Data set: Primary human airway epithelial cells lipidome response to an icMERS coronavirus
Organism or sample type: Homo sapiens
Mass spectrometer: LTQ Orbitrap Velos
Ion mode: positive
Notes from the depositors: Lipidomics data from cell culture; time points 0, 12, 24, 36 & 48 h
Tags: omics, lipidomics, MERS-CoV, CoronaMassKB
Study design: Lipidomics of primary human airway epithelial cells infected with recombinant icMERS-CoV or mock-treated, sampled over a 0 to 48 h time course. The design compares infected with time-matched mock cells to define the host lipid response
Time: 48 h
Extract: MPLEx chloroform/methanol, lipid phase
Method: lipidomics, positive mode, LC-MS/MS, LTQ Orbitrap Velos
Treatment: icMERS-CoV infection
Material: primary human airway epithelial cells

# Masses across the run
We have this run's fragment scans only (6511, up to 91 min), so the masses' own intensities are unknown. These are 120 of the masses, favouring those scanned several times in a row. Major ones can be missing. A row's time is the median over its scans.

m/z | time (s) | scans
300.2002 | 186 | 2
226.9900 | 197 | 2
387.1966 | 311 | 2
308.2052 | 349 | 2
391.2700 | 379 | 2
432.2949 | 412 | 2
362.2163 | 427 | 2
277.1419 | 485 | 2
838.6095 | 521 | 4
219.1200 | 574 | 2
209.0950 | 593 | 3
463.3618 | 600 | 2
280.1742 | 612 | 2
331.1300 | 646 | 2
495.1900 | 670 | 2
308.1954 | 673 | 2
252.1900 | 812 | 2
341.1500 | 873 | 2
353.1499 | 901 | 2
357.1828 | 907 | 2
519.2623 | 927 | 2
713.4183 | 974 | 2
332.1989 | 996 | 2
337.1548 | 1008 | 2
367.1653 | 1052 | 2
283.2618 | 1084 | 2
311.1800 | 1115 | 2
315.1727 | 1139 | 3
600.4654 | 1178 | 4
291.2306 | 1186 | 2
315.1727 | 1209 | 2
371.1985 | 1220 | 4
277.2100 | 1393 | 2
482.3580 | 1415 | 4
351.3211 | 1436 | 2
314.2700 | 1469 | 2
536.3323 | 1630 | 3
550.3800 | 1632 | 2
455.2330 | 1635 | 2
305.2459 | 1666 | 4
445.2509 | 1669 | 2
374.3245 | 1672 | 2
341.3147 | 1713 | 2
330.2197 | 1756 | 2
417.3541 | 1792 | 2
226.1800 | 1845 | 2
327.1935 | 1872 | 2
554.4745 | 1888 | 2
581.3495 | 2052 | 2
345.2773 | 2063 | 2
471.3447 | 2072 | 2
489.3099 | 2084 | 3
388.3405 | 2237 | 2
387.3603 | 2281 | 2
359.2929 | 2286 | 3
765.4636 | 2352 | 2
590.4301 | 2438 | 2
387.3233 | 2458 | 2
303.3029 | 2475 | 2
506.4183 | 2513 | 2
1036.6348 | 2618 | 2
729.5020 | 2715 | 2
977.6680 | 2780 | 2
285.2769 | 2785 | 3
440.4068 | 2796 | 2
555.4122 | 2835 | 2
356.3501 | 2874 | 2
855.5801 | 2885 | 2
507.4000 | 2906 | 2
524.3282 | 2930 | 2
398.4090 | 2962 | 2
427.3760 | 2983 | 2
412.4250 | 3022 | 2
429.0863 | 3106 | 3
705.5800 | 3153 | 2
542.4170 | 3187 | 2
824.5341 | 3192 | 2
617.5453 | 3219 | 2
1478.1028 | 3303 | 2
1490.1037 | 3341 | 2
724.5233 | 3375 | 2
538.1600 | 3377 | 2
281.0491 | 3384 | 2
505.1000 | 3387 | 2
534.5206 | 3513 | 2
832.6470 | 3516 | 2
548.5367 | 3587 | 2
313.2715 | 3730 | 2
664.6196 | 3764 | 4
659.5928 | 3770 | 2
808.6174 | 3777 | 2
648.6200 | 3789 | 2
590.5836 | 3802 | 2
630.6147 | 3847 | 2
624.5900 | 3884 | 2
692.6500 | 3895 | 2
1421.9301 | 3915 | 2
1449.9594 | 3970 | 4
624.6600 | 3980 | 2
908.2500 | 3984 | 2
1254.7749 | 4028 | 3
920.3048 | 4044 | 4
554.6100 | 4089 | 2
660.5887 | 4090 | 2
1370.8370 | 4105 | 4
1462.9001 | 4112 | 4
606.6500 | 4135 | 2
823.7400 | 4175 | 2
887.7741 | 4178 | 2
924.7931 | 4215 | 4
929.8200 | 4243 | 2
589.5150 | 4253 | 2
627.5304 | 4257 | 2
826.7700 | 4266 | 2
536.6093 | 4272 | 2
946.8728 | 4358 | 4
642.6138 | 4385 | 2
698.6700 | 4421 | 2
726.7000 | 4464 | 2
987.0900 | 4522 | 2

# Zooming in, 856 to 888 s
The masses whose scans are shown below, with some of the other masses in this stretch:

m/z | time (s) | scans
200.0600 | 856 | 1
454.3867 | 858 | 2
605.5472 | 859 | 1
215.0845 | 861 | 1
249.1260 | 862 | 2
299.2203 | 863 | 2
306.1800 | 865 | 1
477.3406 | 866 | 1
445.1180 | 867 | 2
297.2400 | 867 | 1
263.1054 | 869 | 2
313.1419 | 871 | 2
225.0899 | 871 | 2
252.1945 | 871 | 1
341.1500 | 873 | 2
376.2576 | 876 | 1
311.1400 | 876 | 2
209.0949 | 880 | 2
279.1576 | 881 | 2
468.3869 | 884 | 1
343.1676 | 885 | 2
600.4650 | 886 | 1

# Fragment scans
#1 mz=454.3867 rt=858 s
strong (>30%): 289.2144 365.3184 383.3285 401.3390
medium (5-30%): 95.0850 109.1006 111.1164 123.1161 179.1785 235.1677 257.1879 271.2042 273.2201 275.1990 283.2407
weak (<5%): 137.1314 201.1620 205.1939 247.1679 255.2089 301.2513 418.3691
Best ion formula, uncertain: C27H52NO4+. (p = 0.63).
Peak assignments: 95.0850 = C7H11+; 109.1006 = C8H13+; 111.1164 = C8H15+; 123.1161 = C9H15+; 137.1314 = C10H17+; 179.1785 = C13H23+; 201.1620 = C15H21+; 205.1939 = C15H25+; 235.1677 = C15H23O2+; 247.1679 = C16H23O2+; 365.3184 = C27H41+; 383.3285 = C27H43O+; 401.3390 = C27H45O2+ loss of 2 H2O + NH3

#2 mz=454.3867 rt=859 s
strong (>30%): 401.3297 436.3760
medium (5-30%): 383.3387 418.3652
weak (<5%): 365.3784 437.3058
Composition C27H52NO4+; not identified further. (p = 0.91).
Peak assignments: 418.3652 = C27H48NO2+ loss of 2 H2O; 436.3760 = C27H50NO3+ loss of H2O

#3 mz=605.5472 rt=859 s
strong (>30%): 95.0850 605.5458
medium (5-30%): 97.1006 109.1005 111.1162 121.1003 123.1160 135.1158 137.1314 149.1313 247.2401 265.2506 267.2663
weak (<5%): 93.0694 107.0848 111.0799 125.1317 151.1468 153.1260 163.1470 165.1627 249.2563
Composition C39H73O4+; not identified further. (p = 1.00).
Peak assignments: 93.0694 = C7H9+; 95.0850 = C7H11+; 97.1006 = C7H13+; 107.0848 = C8H11+; 109.1005 = C8H13+; 111.1162 = C8H15+; 121.1003 = C9H13+; 123.1160 = C9H15+; 125.1317 = C9H17+; 135.1158 = C10H15+; 137.1314 = C10H17+; 149.1313 = C11H17+; 151.1468 = C11H19+; 153.1260 = C10H17O+; 163.1470 = C12H19+; 165.1627 = C12H21+; 247.2401 = C18H31+; 249.2563 = C18H33+; 265.2506 = C18H33O+; 267.2663 = C18H35O+; 605.5458 = C39H73O4+ precursor

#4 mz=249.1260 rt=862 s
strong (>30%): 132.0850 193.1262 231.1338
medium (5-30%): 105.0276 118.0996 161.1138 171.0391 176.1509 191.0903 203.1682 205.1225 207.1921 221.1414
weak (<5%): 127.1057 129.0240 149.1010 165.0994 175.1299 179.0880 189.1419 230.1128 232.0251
Composition C18H17O+; not identified further. A better scan would help confirm this. Much of the strong signal is not assigned to this ion.

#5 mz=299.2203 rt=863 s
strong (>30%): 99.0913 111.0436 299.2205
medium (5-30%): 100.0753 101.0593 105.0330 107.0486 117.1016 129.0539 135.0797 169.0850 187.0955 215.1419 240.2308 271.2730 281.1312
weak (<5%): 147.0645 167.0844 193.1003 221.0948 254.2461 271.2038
Best ion formula, uncertain: C17H31O4+. (p = 0.50).
Peak assignments: 101.0593 = C5H9O2+; 105.0330 = C7H5O+; 107.0486 = C7H7O+; 111.0436 = C6H7O2+; 129.0539 = C6H9O3+; 135.0797 = C9H11O+; 147.0645 = C6H11O4+; 169.0850 = C9H13O3+; 187.0955 = C9H15O4+; 215.1419 = C15H19O+; 299.2205 = C17H31O4+ precursor

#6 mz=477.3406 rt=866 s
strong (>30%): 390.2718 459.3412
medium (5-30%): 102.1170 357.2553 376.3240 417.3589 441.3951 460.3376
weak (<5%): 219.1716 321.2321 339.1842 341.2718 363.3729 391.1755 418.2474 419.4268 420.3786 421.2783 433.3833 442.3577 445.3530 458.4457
Best ion formula, uncertain: C26H45N4O4+. (p = 0.56).
Peak assignments: 390.2718 = C22H36N3O3+ loss of C4H9NO; 460.3376 = C26H44N4O3+•

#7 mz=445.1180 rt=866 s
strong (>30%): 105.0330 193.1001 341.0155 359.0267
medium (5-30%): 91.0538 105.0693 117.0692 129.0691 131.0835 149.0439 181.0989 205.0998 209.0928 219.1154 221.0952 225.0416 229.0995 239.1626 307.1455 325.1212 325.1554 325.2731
Low-mass fragments fit 129.0691 C10H9+, 117.0692 C9H9+, 105.0693 C8H9+, 91.0538 C7H7+. Possible markers: 91.0538 (benzyl or tropylium).

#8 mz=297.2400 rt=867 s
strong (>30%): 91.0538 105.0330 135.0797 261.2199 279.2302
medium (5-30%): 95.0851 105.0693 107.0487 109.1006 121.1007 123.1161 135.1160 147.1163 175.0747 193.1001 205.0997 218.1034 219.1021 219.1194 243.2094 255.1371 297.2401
Composition C18H33O3+; not identified further. (p = 1.00).
Peak assignments: 91.0538 = C7H7+; 95.0851 = C7H11+; 105.0330 = C7H5O+; 105.0693 = C8H9+; 107.0487 = C7H7O+; 109.1006 = C8H13+; 121.1007 = C9H13+; 123.1161 = C9H15+; 135.0797 = C9H11O+; 135.1160 = C10H15+; 147.1163 = C11H15+; 243.2094 = C18H27+ loss of 3 H2O; 261.2199 = C18H29O+ loss of 2 H2O; 279.2302 = C18H31O2+ loss of H2O; 297.2401 = C18H33O3+ precursor

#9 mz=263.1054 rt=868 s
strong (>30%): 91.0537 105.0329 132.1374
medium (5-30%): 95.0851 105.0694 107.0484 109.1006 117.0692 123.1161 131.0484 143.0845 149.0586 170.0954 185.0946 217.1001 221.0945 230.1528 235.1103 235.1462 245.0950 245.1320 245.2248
Precursor loses H2O to 245.0950, CO to 235.1103, C2H2O to 221.0945, CH2O2 to 217.1001. Low-mass fragments fit 170.0954 C12H12N+, 143.0845 C11H11+, 132.1374 C7H18NO+, 123.1161 C9H15+, 117.0692 C9H9+, 109.1006 C8H13+, 105.0694 C8H9+, 95.0851 C7H11+, 91.0537 C7H7+. Possible markers: 91.0537 (benzyl or tropylium).

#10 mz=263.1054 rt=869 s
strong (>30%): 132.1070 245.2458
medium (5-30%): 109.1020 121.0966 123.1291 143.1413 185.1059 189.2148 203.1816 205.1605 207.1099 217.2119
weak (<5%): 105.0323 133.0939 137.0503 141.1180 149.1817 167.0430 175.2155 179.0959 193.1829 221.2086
Best ion formula, uncertain: C18H15O2+. A better scan would help confirm this. Much of the strong signal is not assigned to this ion.

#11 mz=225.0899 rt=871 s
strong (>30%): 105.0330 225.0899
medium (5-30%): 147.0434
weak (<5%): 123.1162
Tentatively Dibenzoylmethane, O=C(CC(=O)c1ccccc1)c1ccccc1 or a related isomer (C15H12O2, [M+H]+). (p = 0.56).
Structure candidates for C15H12O2 [M+H]+, most likely first: Dibenzoylmethane, O=C(CC(=O)c1ccccc1)c1ccccc1 0.43; other 0.57
Peak assignments: 105.0330 = C7H5O+; 147.0434 = C9H7O2+ loss of C6H6; 225.0899 = C15H13O2+ precursor

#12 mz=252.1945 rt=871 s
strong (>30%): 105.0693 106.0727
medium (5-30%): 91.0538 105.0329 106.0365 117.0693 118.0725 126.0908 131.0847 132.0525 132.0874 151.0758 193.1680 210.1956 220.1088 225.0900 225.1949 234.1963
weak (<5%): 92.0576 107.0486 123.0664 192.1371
Composition C15H26NO2+; not identified further. (p = 0.96).
Peak assignments: 91.0538 = C7H7+; 105.0329 = C7H5O+; 105.0693 = C8H9+; 107.0486 = C7H7O+; 117.0693 = C9H9+; 126.0908 = C7H12NO+; 131.0847 = C10H11+; 192.1371 = C12H18NO+ loss of C3H8O

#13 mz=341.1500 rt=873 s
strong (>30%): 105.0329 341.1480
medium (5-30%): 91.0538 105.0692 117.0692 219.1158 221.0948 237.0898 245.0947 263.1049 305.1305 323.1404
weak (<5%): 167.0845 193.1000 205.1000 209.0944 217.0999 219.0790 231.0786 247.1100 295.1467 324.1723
Best formula C19H26O3 as [M+K]+; not identified further.
Peak assignments: 91.0538 = C7H7+; 105.0329 = C7H5O+; 105.0692 = C8H9+; 117.0692 = C9H9+; 205.1000 = C16H13+; 219.1158 = C17H15+; 323.1404 = C19H24KO2+ loss of H2O; 341.1480 = C19H26KO3+ precursor

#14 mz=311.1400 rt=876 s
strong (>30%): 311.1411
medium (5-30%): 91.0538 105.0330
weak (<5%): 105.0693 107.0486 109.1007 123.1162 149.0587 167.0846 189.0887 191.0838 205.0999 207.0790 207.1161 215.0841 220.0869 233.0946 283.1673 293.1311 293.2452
Ion C23H19O+, likely [M+H]+ of C23H18O; structure open. (p = 0.85).
Peak assignments: 91.0538 = C7H7+; 105.0330 = C7H5O+; 105.0693 = C8H9+; 107.0486 = C7H7O+; 167.0846 = C13H11+; 205.0999 = C16H13+; 207.0790 = C15H11O+; 215.0841 = C17H11+ loss of C6H8O; 233.0946 = C17H13O+ loss of C6H6; 293.1311 = C23H17+ loss of H2O; 311.1411 = C23H19O+ precursor

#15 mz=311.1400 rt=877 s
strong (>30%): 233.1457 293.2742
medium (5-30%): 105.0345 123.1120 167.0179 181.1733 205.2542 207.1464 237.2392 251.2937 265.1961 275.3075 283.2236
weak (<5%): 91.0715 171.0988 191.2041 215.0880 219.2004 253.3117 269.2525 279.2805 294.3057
Composition C23H19O+; not identified further. A better scan would help confirm this. Much of the strong signal is not assigned to this ion.

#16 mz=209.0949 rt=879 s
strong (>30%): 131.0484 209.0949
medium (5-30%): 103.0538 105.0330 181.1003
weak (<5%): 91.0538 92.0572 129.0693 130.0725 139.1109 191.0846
Ion C15H13O+, likely [M+H]+ of C15H12O; structure open. (p = 0.98). Likely class: Linear 1,3-diarylpropanoids.
Structure candidates for C15H12O [M+H]+, most likely first: Chalcone, O=C(C=Cc1ccccc1)c1ccccc1 0.48; other 0.52
Peak assignments: 103.0538 = C8H7+; 105.0330 = C7H5O+; 131.0484 = C9H7O+ loss of C6H6; 181.1003 = C14H13+ loss of CO; 191.0846 = C15H11+ loss of H2O; 209.0949 = C15H13O+ precursor

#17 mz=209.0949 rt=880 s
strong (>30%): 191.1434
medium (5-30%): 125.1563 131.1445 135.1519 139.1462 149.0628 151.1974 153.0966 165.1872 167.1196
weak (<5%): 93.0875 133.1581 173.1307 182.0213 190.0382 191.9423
Composition C15H13O+; not identified further. A better scan would help confirm this. Much of the strong signal is not assigned to this ion.

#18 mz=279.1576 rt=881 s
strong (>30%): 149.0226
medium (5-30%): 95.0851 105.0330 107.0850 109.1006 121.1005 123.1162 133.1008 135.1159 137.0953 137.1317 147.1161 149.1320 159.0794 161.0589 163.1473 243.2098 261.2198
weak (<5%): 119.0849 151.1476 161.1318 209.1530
Ion C16H23O4+, likely [M+H]+ of C16H22O4; structure open. (p = 1.00).
Structure candidates for C16H22O4 [M+H]+, most likely first: Dibutyl phthalate, CCCCOC(=O)c1ccccc1C(=O)OCCCC 0.17; Diisobutyl phthalate, CC(C)COC(=O)c1ccccc1C(=O)OCC(C)C 0.04; other 0.79
Peak assignments: 95.0851 = C7H11+; 105.0330 = C7H5O+; 107.0850 = C8H11+; 109.1006 = C8H13+; 119.0849 = C9H11+; 121.1005 = C9H13+; 123.1162 = C9H15+; 133.1008 = C10H13+; 135.1159 = C10H15+; 137.0953 = C9H13O+; 137.1317 = C10H17+; 147.1161 = C11H15+; 149.0226 = C8H5O3+; 149.1320 = C11H17+; 151.1476 = C11H19+; 159.0794 = C11H11O+; 161.0589 = C10H9O2+; 161.1318 = C12H17+; 163.1473 = C12H19+; 209.1530 = C13H21O2+ loss of C3H2O2

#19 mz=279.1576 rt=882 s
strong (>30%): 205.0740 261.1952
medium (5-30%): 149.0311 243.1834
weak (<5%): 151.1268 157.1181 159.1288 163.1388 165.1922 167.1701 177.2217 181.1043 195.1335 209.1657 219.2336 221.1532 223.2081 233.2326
Composition C16H23O4+; not identified further. A better scan would help confirm this. Much of the strong signal is not assigned to this ion.

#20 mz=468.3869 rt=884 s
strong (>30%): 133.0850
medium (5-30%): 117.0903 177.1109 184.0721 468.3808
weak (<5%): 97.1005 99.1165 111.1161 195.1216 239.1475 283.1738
Tentatively Hexaethylene glycol monododecyl ether, CCCCCCCCCCCCOCCOCCOCCOCCOCCOCCO or a related isomer (C24H50O7, [M+NH4]+). (p = 0.52).
Structure candidates for C24H50O7 [M+NH4]+, most likely first: Hexaethylene glycol monododecyl ether, CCCCCCCCCCCCOCCOCCOCCOCCOCCOCCO 0.34; other 0.66
Peak assignments: 97.1005 = C7H13+; 117.0903 = C6H13O2+; 283.1738 = C12H27O7+

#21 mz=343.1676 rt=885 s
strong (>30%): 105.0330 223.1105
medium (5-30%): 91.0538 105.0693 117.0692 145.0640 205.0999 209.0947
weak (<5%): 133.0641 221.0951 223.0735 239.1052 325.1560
Best ion formula, uncertain: C24H23O2+. (p = 0.75).
Peak assignments: 91.0538 = C7H7+; 105.0330 = C7H5O+; 105.0693 = C8H9+; 117.0692 = C9H9+; 133.0641 = C9H9O+; 145.0640 = C10H9O+; 205.0999 = C16H13+; 209.0947 = C15H13O+; 223.1105 = C16H15O+

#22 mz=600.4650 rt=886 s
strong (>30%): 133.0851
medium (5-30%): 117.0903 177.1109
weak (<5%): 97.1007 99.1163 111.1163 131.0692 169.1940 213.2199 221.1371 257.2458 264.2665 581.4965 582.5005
[M+NH4]+ of C30H62O10; probably Polidocanol, CCCCCCCCCCCCOCCOCCOCCOCCOCCOCCOCCOCCOCCO or a near isomer. (p = 0.90).
Peak assignments: 97.1007 = C7H13+; 111.1163 = C8H15+; 117.0903 = C6H13O2+; 133.0851 = C6H13O3+; 177.1109 = C8H17O4+; 257.2458 = C16H33O2+; 264.2665 = C18H34N+

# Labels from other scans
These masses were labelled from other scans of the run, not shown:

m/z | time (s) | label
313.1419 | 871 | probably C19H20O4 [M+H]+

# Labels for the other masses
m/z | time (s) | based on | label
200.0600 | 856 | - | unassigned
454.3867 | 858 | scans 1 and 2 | tentatively C27H52NO4+
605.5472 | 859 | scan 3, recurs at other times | C39H73O4+ (perhaps background, or a peak's tail)
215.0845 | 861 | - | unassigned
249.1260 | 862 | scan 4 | probably C18H17O+ (the spectrum may be mixed)
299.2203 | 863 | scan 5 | tentatively C17H31O4+
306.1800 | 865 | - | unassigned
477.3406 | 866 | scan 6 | tentatively C26H45N4O4+
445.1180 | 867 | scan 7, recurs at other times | unassigned (perhaps background, or a peak's tail)
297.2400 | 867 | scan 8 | C18H33O3+
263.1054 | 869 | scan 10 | tentatively C18H15O2+ (the spectrum may be mixed)
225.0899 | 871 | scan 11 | tentatively Dibenzoylmethane or an isomer, C15H12O2 [M+H]+
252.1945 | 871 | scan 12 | C15H26NO2+
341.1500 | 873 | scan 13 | probably C19H26O3 [M+K]+
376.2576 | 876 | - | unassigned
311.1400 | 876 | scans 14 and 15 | probably C23H18O [M+H]+
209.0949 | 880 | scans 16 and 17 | probably C15H12O [M+H]+
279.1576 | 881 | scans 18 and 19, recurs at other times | probably C16H22O4 [M+H]+ (perhaps background, or a peak's tail)
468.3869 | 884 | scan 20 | tentatively Hexaethylene glycol monododecyl ether or an isomer, C24H50O7 [M+NH4]+, usually a lab contaminant
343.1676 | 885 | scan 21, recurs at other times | tentatively C24H23O2+ (perhaps background, or a peak's tail)
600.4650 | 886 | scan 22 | likely Polidocanol or an isomer, C30H62O10 [M+NH4]+, usually a lab contaminant